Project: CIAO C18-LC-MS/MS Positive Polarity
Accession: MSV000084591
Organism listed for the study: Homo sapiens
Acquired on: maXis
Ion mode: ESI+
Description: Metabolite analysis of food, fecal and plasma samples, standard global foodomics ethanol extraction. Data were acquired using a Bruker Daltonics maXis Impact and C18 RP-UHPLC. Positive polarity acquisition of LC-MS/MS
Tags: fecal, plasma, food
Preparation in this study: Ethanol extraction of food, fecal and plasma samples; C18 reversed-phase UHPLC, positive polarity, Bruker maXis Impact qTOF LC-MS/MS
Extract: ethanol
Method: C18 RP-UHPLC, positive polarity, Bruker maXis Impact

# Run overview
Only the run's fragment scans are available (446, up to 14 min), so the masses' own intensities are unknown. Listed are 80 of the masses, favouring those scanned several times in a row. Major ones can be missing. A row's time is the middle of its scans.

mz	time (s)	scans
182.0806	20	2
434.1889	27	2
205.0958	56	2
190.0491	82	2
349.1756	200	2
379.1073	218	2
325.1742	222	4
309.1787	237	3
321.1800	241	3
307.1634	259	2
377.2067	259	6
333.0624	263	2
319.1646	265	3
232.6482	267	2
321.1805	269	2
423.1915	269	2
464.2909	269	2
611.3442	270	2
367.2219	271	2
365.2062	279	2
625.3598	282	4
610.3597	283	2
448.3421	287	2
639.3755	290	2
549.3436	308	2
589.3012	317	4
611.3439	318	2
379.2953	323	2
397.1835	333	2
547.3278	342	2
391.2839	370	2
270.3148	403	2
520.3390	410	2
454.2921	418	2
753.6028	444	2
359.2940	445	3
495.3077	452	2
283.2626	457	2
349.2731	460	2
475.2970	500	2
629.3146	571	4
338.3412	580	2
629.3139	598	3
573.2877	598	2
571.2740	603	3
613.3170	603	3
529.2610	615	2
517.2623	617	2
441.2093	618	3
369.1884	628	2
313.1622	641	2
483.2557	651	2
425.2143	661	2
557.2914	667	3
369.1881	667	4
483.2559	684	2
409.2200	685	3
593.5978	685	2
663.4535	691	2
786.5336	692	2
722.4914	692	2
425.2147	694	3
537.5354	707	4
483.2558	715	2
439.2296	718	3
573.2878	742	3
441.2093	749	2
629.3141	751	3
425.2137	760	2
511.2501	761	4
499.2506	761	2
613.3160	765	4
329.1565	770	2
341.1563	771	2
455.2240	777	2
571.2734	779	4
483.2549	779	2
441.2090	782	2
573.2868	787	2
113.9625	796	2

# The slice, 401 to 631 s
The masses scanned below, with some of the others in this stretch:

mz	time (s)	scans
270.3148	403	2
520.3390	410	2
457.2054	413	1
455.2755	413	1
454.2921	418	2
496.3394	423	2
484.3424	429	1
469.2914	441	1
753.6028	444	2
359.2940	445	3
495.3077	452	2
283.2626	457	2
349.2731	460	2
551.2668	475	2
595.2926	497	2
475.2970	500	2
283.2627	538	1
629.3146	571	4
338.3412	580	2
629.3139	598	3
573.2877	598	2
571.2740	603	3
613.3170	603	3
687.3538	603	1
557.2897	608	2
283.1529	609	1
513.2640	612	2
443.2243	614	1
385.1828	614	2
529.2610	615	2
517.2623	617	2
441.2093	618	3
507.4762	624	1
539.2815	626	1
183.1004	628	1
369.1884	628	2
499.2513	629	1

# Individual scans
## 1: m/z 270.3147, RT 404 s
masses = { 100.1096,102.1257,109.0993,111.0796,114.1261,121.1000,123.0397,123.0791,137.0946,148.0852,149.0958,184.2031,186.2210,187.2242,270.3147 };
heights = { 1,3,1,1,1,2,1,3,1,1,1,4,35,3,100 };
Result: The ion is C18H40N+. A better scan would help confirm this.
Annotated peaks:
- 186.2210: C12H28N+ (C6H12 lost)
- 270.3147: C18H40N+ precursor

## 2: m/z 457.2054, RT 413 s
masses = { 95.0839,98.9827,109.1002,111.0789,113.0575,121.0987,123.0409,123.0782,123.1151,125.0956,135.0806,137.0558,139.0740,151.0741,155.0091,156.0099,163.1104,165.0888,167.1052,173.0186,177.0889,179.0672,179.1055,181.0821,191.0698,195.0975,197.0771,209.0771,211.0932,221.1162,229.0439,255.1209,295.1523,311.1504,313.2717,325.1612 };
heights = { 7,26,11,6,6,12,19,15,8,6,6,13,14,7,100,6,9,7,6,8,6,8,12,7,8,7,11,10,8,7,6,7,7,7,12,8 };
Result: By mass alone: 163.1104 C11H15O+, 125.0956 C8H13O+, 109.1002 C8H13+.

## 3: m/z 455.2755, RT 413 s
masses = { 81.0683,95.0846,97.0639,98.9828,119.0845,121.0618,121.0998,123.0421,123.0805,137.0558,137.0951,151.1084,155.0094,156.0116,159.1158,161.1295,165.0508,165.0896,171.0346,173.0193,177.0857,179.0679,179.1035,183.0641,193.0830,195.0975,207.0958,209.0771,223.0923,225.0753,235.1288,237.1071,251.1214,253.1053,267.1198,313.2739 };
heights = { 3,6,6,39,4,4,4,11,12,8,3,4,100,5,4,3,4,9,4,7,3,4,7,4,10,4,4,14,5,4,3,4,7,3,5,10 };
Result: C21H44O8P+; most likely C21H43O8P as [M+H]+. No structure assigned. A better scan would help confirm this.
Ranked candidates for C21H43O8P [M+H]+:
- CCCCCCCCCCCCCCCC(=O)OCC(O)COP(=O)(O)OCCO (in silico) (14%)
- CCCCCCCCCCCCCC(=O)OCC(O)COP(=O)(O)OCC(O)CC (6%)
- CCCCCCCCCCCCCCCC(=O)OCC(COP(=O)(O)O)OCCO (4%)
- other (76%)
Annotated peaks:
- 95.0846: C7H11+
- 97.0639: C6H9O+
- 98.9828: H4O4P+
- 119.0845: C9H11+
- 121.0998: C9H13+
- 155.0094: C3H8O5P+
- 165.0896: C10H13O2+
- 173.0193: C3H10O6P+

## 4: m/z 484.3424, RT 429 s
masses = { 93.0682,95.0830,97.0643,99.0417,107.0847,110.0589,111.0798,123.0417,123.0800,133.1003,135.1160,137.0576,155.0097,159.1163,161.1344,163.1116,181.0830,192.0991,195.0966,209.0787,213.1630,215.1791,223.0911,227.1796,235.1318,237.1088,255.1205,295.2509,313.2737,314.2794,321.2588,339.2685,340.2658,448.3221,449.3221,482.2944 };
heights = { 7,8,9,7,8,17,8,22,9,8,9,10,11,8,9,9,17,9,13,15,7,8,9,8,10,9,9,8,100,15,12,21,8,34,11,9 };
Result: Ion formula probably C30H46NO4+. A better scan would help confirm this.

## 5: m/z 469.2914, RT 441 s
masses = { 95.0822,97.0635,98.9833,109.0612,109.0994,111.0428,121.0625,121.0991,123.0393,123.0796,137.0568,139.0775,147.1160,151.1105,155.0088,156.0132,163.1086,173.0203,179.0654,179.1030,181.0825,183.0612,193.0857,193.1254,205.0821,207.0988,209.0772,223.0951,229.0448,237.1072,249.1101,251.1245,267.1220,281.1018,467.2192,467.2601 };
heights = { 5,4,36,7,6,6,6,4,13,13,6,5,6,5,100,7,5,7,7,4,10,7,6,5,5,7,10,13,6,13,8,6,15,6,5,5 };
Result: Probably LPG O-16:1, C22H45O8P, as [M+H]+. A better scan would help confirm this.
Annotated peaks:
- 97.0635: C6H9O+
- 98.9833: H4O4P+
- 109.0994: C8H13+
- 111.0428: C6H7O2+
- 147.1160: C11H15+
- 151.1105: C10H15O+
- 155.0088: C3H8O5P+
- 173.0203: C3H10O6P+
- 223.0951: C12H15O4+
- 229.0448: C6H14O7P+
- 249.1101: C14H17O4+

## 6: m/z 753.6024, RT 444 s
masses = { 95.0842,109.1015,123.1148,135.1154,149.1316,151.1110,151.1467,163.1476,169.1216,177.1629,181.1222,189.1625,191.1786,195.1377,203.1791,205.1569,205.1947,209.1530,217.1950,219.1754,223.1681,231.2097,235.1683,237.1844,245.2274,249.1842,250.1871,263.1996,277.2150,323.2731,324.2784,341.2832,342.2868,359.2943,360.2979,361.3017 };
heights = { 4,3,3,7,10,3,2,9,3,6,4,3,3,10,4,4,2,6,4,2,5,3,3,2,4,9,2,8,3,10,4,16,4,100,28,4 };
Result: The ion is C48H81O6+.

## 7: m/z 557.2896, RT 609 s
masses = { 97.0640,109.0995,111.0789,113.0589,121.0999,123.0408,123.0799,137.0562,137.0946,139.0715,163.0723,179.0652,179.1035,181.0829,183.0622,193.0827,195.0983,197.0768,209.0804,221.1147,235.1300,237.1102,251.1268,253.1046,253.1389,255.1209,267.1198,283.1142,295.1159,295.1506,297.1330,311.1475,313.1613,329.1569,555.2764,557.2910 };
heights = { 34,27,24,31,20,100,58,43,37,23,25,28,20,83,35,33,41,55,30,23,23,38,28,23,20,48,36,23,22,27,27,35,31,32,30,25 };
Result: By mass alone: 121.0999 C9H13+, 113.0589 C6H9O2+, 97.0640 C6H9O+.

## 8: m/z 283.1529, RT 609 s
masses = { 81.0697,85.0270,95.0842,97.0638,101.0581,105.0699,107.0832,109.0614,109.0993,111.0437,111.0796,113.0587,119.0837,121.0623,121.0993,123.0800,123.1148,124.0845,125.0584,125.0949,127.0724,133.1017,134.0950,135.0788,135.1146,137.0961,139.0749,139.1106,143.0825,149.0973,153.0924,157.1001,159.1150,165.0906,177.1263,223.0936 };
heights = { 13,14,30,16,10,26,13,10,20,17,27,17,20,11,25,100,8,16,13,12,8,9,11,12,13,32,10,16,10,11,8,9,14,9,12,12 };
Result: Likely artemisinin, CC1CCC2C(C)C(=O)OC3OC4(C)CCC1C32OO4 (C15H22O5, [M+H]+).
Ranked candidates for C15H22O5 [M+H]+:
- artemisinin, CC1CCC2C(C)C(=O)OC3OC4(C)CCC1C32OO4 (71%)
- CC1CCC2CC(=O)OC3(C)OC4(C)CCC1C23OO4 (5%)
- CC1CCC23OOC(C)(O2)C2OC3(C1)C(C)C(=O)C2C (4%)
- CC1COC2OC3(C)CCC4C(C)C(=O)CC1C24OO3 (3%)
- other (17%)
Annotated peaks:
- 81.0697: C6H9+
- 85.0270: C4H5O2+ (C11H18O3 lost)
- 95.0842: C7H11+ (C8H12O5 lost)
- 97.0638: C6H9O+ (C9H14O4 lost)
- 101.0581: C5H9O2+ (C10H14O3 lost)
- 105.0699: C8H9+ (C7H14O5 lost)
- 111.0437: C6H7O2+ (C9H16O3 lost)
- 111.0796: C7H11O+ (C8H12O4 lost)
- 113.0587: C6H9O2+ (C9H14O3 lost)
- 119.0837: C9H11+ (C6H12O5 lost)
- 125.0584: C7H9O2+ (C8H14O3 lost)
- 125.0949: C8H13O+ (C7H10O4 lost)
- 135.0788: C9H11O+ (C6H12O4 lost)
- 137.0961: C9H13O+ (C6H10O4 lost)
- 139.0749: C8H11O2+ (C7H12O3 lost)
- 139.1106: C9H15O+ (C6H8O4 lost)
- 157.1001: C12H13+
- 159.1150: C12H15+ (C3H8O5 lost)
- 165.0906: C10H13O2+ (C5H10O3 lost)
- 177.1263: C12H17O+ (C3H6O4 lost)

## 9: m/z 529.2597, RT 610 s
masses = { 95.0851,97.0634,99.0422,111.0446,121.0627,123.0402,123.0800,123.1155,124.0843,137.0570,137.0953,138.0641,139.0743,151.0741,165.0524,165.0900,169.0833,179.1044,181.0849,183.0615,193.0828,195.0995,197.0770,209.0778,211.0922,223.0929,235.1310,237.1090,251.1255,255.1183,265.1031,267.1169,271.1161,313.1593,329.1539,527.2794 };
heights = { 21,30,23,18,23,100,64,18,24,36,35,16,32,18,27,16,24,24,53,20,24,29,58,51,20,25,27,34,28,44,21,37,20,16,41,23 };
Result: By mass alone: 137.0953 C9H13O+, 123.1155 C9H15+, 95.0851 C7H11+.

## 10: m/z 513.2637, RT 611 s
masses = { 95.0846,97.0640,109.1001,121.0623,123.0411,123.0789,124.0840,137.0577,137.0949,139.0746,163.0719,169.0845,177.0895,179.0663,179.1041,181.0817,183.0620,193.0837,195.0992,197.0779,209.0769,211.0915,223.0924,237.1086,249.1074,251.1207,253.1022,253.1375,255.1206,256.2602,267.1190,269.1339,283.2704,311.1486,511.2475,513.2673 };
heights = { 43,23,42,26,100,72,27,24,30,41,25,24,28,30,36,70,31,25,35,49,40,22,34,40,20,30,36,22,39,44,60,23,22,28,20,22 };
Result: By mass alone: 137.0949 C9H13O+, 109.1001 C8H13+, 97.0640 C6H9O+, 95.0846 C7H11+.

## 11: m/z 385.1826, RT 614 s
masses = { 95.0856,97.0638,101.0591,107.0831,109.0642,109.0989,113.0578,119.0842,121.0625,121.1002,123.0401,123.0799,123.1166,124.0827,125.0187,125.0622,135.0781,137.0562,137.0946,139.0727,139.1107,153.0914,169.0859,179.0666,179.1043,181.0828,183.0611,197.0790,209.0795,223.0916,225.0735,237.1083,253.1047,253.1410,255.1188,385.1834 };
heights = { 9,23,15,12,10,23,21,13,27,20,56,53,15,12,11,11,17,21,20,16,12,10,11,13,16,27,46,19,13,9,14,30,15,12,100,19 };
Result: By mass alone: 139.1107 C9H15O+, 123.1166 C9H15+, 121.1002 C9H13+, 119.0842 C9H11+, 109.0642 C7H9O+, 101.0591 C5H9O2+.

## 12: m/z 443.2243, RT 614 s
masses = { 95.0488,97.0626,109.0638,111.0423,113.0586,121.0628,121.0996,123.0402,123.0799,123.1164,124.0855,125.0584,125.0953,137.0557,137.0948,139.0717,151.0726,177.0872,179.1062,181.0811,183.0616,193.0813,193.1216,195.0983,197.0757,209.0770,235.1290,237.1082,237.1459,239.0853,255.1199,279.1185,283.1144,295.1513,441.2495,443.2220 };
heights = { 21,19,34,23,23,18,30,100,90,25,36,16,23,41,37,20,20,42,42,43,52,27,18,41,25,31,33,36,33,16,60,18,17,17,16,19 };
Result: Ion formula probably C20H36NaO9+.
Annotated peaks:
- 95.0488: C6H7O+
- 97.0626: C4H10NaO+
- 109.0638: C7H9O+
- 111.0423: C6H7O2+
- 113.0586: C6H9O2+
- 121.0996: C9H13+
- 123.1164: C9H15+
- 125.0584: C7H9O2+
- 125.0953: C8H13O+
- 137.0948: C9H13O+
- 139.0717: C6H12NaO2+
- 151.0726: C7H12NaO2+
- 177.0872: C9H14NaO2+
- 179.1062: C11H15O2+
- 193.0813: C9H14NaO3+
- 193.1216: C12H17O2+
- 235.1290: C12H20NaO3+
- 237.1459: C14H21O3+
- 279.1185: C13H20NaO5+ (C7H16O4 lost)
- 283.1144: C12H20NaO6+ (C8H16O3 lost)
- 443.2220: C20H36NaO9+ precursor

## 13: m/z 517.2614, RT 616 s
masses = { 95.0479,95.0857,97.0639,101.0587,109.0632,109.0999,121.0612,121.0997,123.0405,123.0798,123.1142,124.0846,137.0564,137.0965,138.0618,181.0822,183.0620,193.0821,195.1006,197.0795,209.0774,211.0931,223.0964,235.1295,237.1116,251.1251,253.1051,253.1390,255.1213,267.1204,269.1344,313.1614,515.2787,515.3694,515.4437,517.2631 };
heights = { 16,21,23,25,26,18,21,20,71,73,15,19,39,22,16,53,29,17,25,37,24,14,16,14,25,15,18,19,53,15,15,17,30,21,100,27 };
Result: By mass alone: 121.0997 C9H13+, 109.0999 C8H13+, 97.0639 C6H9O+.

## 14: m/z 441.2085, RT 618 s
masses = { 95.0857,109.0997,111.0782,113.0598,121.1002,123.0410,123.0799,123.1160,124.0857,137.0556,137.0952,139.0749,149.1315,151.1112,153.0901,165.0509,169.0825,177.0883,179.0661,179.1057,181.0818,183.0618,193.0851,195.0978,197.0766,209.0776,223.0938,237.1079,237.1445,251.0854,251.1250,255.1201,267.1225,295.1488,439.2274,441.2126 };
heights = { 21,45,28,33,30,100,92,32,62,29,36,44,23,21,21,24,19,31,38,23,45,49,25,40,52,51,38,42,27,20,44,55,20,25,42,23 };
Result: Ion formula probably C20H34NaO9+. A better scan would help confirm this.
Annotated peaks:
- 95.0857: C7H11+
- 109.0997: C8H13+
- 113.0598: C6H9O2+
- 121.1002: C9H13+
- 123.1160: C9H15+
- 137.0952: C9H13O+
- 139.0749: C8H11O2+
- 149.1315: C11H17+
- 151.1112: C10H15O+
- 153.0901: C9H13O2+
- 165.0509: C7H10NaO3+
- 169.0825: C7H14NaO3+
- 179.0661: C8H12NaO3+
- 179.1057: C11H15O2+
- 193.0851: C11H13O3+
- 237.1445: C12H22NaO3+
- 251.1250: C14H19O4+
- 295.1488: C14H24NaO5+ (C6H10O4 lost)

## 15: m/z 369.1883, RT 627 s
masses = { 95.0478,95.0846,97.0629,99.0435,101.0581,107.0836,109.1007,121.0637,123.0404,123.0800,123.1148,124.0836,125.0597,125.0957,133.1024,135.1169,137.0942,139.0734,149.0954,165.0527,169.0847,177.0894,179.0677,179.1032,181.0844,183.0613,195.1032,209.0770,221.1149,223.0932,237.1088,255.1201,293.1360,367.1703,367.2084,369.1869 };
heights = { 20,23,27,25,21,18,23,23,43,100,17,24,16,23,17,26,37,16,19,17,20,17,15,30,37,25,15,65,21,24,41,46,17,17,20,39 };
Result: C17H30NaO7+; most likely C17H30O7 as [M+Na]+. No structure assigned. A better scan would help confirm this.
Annotated peaks:
- 95.0478: C6H7O+
- 95.0846: C7H11+
- 99.0435: C5H7O2+
- 101.0581: C5H9O2+
- 109.1007: C8H13+
- 121.0637: C8H9O+
- 125.0597: C7H9O2+
- 125.0957: C8H13O+
- 137.0942: C9H13O+
- 139.0734: C8H11O2+
- 149.0954: C10H13O+
- 165.0527: C9H9O3+
- 169.0847: C9H13O3+
- 177.0894: C11H13O2+
- 179.1032: C9H16NaO2+ (C8H14O5 lost)
- 223.0932: C10H16NaO4+ (C7H14O3 lost)
- 369.1869: C17H30NaO7+ precursor

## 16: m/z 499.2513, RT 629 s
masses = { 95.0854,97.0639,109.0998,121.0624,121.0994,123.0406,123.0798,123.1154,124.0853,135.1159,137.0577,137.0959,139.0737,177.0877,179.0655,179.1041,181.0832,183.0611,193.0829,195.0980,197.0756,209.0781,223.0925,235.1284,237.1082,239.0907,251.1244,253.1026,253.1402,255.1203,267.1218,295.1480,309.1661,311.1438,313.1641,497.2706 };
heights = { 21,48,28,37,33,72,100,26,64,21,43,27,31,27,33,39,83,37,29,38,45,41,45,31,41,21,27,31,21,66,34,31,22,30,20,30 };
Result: Ion formula probably C23H40NaO10+.
Annotated peaks:
- 95.0854: C7H11+
- 97.0639: C6H9O+
- 109.0998: C8H13+
- 121.0624: C6H10NaO+
- 121.0994: C9H13+
- 123.1154: C9H15+
- 135.1159: C10H15+
- 137.0959: C9H13O+
- 139.0737: C8H11O2+
- 177.0877: C9H14NaO2+
- 193.0829: C9H14NaO3+
- 223.0925: C10H16NaO4+
- 235.1284: C12H20NaO3+
- 239.0907: C12H15O5+
- 251.1244: C12H20NaO4+
- 253.1026: C11H18NaO5+
- 253.1402: C12H22NaO4+
- 267.1218: C14H19O5+
- 311.1438: C14H24NaO6+ (C9H16O4 lost)

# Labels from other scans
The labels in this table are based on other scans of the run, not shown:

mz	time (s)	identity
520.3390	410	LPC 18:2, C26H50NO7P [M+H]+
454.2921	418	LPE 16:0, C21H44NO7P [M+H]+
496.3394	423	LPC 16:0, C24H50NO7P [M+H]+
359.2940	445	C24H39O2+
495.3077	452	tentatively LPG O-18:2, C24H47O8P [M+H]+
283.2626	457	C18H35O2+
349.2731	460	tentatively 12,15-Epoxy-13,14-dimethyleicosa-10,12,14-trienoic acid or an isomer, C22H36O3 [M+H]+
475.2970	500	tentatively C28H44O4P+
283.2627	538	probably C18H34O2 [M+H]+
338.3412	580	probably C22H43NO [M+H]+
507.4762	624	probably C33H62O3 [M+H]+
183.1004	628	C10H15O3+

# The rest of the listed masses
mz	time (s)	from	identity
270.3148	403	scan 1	probably C18H40N+
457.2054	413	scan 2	unknown
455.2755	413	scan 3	probably C21H43O8P [M+H]+
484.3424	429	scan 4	tentatively C30H46NO4+
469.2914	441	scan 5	likely LPG O-16:1, C22H45O8P [M+H]+
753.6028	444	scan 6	probably C48H81O6+
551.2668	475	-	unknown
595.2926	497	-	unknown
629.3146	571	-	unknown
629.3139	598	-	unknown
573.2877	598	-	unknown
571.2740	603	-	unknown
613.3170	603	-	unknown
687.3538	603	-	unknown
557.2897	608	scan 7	unknown
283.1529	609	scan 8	likely artemisinin, C15H22O5 [M+H]+
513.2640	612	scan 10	unknown
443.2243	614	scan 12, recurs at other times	tentatively C20H36NaO9+ (perhaps background, or a peak's tail)
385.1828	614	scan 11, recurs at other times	unknown (perhaps background, or a peak's tail)
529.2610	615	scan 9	unknown
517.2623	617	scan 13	unknown
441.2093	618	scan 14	tentatively C20H34NaO9+
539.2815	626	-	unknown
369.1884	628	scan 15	probably C17H30O7 [M+Na]+
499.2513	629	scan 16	tentatively C23H40NaO10+